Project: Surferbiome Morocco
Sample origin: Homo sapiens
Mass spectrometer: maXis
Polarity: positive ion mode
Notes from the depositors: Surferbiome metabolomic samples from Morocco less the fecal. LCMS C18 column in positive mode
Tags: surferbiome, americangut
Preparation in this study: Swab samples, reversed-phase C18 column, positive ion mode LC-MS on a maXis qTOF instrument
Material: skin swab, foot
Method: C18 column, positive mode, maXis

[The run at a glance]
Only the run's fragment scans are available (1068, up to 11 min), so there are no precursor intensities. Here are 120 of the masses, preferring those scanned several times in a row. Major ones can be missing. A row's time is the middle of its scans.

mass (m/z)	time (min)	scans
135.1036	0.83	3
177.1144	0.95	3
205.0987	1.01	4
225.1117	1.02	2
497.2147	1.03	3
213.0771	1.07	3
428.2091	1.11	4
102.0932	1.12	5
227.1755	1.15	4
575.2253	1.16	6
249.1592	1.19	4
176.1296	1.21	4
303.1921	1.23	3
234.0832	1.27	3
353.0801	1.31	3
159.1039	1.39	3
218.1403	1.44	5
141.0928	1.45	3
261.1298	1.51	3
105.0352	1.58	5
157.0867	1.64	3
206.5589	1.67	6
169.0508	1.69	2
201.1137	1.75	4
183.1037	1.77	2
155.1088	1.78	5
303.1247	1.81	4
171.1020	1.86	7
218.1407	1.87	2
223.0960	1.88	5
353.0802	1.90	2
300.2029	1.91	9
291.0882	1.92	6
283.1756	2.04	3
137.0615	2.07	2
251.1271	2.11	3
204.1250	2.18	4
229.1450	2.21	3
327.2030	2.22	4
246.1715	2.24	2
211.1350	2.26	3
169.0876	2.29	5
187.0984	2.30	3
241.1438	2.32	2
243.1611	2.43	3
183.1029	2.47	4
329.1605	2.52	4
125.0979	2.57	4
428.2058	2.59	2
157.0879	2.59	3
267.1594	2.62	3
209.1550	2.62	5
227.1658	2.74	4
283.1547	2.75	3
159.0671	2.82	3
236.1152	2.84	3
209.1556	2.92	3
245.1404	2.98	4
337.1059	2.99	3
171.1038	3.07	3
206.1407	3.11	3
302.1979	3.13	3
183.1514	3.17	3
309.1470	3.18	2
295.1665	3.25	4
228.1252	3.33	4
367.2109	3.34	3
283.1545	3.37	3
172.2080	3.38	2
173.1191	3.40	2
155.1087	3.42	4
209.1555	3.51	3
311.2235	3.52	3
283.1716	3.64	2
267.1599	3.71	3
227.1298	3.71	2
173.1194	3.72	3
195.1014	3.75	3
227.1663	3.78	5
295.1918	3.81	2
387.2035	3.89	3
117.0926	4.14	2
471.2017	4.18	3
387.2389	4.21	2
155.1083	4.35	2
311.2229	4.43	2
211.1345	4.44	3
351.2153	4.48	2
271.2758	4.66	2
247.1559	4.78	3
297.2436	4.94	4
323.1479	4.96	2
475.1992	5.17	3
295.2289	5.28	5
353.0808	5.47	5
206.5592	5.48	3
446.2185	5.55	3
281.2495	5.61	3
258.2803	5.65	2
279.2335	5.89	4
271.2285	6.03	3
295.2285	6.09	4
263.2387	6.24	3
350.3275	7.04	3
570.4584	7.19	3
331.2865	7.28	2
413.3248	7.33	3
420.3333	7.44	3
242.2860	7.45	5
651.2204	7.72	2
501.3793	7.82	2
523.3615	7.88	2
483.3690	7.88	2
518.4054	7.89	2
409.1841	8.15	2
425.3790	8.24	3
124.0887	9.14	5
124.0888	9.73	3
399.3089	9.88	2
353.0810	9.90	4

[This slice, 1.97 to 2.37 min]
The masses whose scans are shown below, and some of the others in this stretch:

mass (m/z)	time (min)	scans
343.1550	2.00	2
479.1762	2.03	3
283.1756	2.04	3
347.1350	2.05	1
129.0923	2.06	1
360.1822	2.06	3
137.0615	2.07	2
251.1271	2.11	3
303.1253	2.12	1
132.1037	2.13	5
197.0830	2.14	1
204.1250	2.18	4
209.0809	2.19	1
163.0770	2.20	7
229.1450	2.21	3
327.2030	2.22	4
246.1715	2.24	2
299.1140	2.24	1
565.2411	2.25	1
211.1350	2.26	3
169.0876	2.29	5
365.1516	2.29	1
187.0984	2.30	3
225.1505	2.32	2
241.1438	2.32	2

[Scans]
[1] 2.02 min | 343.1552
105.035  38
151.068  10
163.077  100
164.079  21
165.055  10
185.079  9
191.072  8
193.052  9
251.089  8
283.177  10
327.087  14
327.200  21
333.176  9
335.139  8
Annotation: [M+H]+ of C20H22O5; probably Di(propylene glycol) dibenzoate, CC(COCC(C)OC(=O)c1ccccc1)OC(=O)c1ccccc1 or a near isomer. (p = 0.74). Likely class: Benzene and substituted derivatives.
Ranked candidates for C20H22O5 [M+H]+:
- Di(propylene glycol) dibenzoate, CC(COCC(C)OC(=O)c1ccccc1)OC(=O)c1ccccc1, p=43%
- 2-(2-benzoyloxypropoxy)propyl benzoate, CC(COC(=O)c1ccccc1)OCC(C)OC(=O)c1ccccc1, p=6%
- 3-(3-benzoyloxypropoxy)propyl benzoate, O=C(OCCCOCCCOC(=O)c1ccccc1)c1ccccc1, p=6%
- none of these, p=45%

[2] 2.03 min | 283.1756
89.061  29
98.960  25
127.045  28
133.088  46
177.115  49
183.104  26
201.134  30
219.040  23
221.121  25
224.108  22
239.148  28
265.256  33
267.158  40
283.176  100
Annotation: Tentative composition C12H27O7+. A better scan would help confirm this. Much of the strong signal is not assigned to this ion.

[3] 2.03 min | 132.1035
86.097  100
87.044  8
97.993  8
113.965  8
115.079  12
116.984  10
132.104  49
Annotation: Ion C6H14NO2+, likely [M+H]+ of C6H13NO2; structure open. (p = 0.99). Likely class: Carboxylic acids and derivatives.
Ranked candidates for C6H13NO2 [M+H]+:
- Leucine, CC(C)CC(N)C(=O)O, p=13%
- butylaminomethyl formate, CCCCNCOC=O, p=4%
- Isoleucine, CCC(C)C(N)C(=O)O, p=4%
- none of these, p=79%

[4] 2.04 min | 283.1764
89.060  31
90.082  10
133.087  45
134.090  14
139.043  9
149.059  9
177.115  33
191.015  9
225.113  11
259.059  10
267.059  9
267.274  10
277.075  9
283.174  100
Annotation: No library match. Ranked ion formulas (unconfirmed): C12H27O7+ 0.25. Small ions: 89.060 C4H9O2+. Commonly read as 89.060 (polyethylene glycol unit), though other structures fit.

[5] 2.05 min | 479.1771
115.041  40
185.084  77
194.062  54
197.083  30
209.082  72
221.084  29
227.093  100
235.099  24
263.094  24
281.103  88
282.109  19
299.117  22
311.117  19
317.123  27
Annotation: [M+H]+ of C20H30O13; probably Kelampayoside A, COc1cc(OC2OC(COC3OCC(O)(CO)C3O)C(O)C(O)C2O)cc(OC)c1OC or a near isomer. (p = 0.84). Likely class: Organooxygen compounds.
Ranked candidates for C20H30O13 [M+H]+:
- Kelampayoside A, COc1cc(OC2OC(COC3OCC(O)(CO)C3O)C(O)C(O)C2O)cc(OC)c1OC, p=23%
- COc1cc(OC2OC(COC3OCC(O)C(O)C3O)C(O)C(O)C2O)cc(OC)c1OC, p=3%
- none of these, p=74%

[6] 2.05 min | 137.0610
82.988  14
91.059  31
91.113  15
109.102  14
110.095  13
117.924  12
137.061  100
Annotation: Tentative composition C8H9O2+.

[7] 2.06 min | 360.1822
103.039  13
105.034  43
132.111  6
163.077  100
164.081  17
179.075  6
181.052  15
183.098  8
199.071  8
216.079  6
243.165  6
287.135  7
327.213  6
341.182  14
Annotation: Tentative composition C20H26NO5+. (p = 0.57)

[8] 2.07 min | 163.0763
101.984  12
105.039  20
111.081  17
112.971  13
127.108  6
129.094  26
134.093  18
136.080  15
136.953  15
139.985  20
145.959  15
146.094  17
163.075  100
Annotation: Tentative composition C10H11O2+. A better scan would help confirm this.

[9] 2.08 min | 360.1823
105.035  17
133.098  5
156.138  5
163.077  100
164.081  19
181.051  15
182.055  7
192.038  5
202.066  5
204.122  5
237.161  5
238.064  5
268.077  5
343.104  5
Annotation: Tentative composition C20H26NO5+. (p = 0.86)

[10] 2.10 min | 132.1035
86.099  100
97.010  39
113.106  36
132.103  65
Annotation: Ion C6H14NO2+, likely [M+H]+ of C6H13NO2; structure open. (p = 0.91).
Ranked candidates for C6H13NO2 [M+H]+:
- Isoleucine, CCC(C)C(N)C(=O)O, p=26%
- Leucine, CC(C)CC(N)C(=O)O, p=5%
- none of these, p=69%

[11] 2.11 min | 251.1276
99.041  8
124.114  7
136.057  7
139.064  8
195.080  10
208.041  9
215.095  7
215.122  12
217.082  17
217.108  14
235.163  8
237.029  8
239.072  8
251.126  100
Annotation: Composition C12H20NaO4+; not identified further. Another ion of the same compound would help confirm this.

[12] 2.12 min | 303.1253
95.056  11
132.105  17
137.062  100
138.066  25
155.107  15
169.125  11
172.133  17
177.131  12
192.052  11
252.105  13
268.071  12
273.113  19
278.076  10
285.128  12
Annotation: Tentative composition C17H19O5+. Much of the strong signal is not assigned to this ion.

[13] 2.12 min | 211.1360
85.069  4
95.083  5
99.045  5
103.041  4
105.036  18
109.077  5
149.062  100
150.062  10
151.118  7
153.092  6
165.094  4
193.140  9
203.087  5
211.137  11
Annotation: Tentative composition C12H19O3+. (p = 0.54)

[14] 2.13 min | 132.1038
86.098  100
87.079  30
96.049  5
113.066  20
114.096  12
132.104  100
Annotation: Ion C6H14NO2+, likely [M+H]+ of C6H13NO2; structure open. (p = 0.84).
Ranked candidates for C6H13NO2 [M+H]+:
- 2-hydroxy-3,3-dimethylbutanamide, CC(C)(C)C(O)C(N)=O (in silico), p=6%
- 2-hydroxy-3-methylpentanamide, CCC(C)C(O)C(N)=O, p=5%
- none of these, p=89%

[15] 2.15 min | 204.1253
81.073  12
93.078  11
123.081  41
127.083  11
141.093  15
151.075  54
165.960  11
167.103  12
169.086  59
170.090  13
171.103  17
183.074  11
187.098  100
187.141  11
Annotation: Composition C9H18NO4+; not identified further. A better scan would help confirm this. (p = 0.97)

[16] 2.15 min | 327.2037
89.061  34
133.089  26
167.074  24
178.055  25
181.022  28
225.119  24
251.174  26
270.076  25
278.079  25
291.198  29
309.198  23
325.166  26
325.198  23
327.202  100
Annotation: Tentatively heptaethylene glycol, OCCOCCOCCOCCOCCOCCOCCO (C14H30O8, [M+H]+). Much of the strong signal is not assigned to this ion.

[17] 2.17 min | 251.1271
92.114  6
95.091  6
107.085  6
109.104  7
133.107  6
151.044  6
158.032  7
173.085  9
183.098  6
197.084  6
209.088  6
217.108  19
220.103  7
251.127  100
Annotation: Tentative composition C12H20NaO4+. Another ion of the same compound would help confirm this.

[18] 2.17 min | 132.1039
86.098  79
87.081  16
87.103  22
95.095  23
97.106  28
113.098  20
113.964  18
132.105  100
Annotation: Composition C6H14NO2+; not identified further. A better scan would help confirm this.

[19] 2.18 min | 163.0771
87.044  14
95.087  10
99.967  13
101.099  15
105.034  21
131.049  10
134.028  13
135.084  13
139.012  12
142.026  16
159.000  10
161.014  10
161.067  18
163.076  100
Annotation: Tentative composition C10H11O2+. A better scan would help confirm this.

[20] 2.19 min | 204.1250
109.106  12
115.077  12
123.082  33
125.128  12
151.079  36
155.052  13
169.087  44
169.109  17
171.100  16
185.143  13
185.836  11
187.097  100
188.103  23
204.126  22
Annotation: Composition C9H18NO4+; not identified further. (p = 0.96)

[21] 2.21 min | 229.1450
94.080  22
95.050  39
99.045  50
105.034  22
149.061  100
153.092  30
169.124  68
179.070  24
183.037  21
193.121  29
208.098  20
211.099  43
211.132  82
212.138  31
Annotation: Tentative composition C12H21O4+.

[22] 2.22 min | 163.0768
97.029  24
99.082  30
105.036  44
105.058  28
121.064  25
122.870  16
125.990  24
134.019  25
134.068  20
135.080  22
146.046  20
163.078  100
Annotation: Ion C10H11O2+, likely [M+H]+ of C10H10O2; structure open.

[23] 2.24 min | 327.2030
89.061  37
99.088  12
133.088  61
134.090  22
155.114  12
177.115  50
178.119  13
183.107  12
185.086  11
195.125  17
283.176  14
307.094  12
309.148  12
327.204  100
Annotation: Tentatively heptaethylene glycol, OCCOCCOCCOCCOCCOCCOCCO (C14H30O8, [M+H]+).

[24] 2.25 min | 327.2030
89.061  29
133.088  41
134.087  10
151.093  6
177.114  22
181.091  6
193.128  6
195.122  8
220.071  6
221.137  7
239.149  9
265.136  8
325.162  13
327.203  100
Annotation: Tentatively heptaethylene glycol, OCCOCCOCCOCCOCCOCCOCCO (C14H30O8, [M+H]+).

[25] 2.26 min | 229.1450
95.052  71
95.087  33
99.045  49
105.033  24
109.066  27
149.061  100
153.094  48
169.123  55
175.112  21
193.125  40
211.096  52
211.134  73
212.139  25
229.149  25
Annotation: Tentative composition C12H21O4+. (p = 0.81)

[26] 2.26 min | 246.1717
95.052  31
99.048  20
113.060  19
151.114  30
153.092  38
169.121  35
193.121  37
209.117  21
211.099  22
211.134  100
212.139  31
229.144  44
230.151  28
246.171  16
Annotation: Composition C12H24NO4+; not identified further.

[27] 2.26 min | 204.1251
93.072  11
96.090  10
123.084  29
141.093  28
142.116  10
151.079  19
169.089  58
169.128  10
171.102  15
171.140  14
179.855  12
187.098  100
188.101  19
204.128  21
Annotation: Tentative composition C9H18NO4+. (p = 0.84)

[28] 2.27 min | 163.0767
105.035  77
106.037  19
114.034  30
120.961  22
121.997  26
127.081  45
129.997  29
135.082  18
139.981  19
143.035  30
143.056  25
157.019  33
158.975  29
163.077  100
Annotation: Tentative composition C10H11O2+. Much of the strong signal is not assigned to this ion.

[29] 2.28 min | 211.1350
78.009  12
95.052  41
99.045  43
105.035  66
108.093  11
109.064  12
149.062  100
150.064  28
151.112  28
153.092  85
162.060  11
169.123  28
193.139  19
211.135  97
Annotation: Composition C12H19O3+; not identified further. (p = 1.00)

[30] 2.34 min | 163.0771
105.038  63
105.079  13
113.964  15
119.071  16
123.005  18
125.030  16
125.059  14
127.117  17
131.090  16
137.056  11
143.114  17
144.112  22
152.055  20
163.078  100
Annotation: Tentative composition C10H11O2+. A better scan would help confirm this. Much of the strong signal is not assigned to this ion.

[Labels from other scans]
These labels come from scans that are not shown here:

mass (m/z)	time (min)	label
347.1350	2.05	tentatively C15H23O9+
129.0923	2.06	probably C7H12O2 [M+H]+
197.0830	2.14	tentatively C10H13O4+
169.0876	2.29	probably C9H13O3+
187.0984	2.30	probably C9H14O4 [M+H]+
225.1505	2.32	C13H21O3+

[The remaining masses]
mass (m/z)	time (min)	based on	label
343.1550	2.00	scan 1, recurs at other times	likely Di(propylene glycol) dibenzoate or an isomer, C20H22O5 [M+H]+, usually a lab contaminant (perhaps background, or a peak's tail)
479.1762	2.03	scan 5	likely Kelampayoside A or an isomer, C20H30O13 [M+H]+
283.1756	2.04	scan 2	tentatively C12H27O7+ (the spectrum may be mixed), in a PEG-type series, so probably a contaminant
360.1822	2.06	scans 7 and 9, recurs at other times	tentatively C20H26NO5+ (perhaps background, or a peak's tail)
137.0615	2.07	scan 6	tentatively C8H9O2+
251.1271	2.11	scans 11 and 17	probably C12H20NaO4+
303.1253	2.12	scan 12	tentatively C17H19O5+ (the spectrum may be mixed)
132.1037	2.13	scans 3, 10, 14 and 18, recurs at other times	probably C6H13NO2 [M+H]+ (perhaps background, or a peak's tail)
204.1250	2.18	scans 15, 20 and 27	probably C9H18NO4+
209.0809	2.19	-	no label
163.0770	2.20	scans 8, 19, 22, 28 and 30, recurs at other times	probably C10H10O2 [M+H]+ (perhaps background, or a peak's tail)
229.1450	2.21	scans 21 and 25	tentatively C12H21O4+
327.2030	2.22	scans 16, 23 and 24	tentatively heptaethylene glycol, C14H30O8 [M+H]+ (the spectrum may be mixed), usually a lab contaminant
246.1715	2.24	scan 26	probably C12H24NO4+
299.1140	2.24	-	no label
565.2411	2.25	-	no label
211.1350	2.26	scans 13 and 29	tentatively C12H19O3+
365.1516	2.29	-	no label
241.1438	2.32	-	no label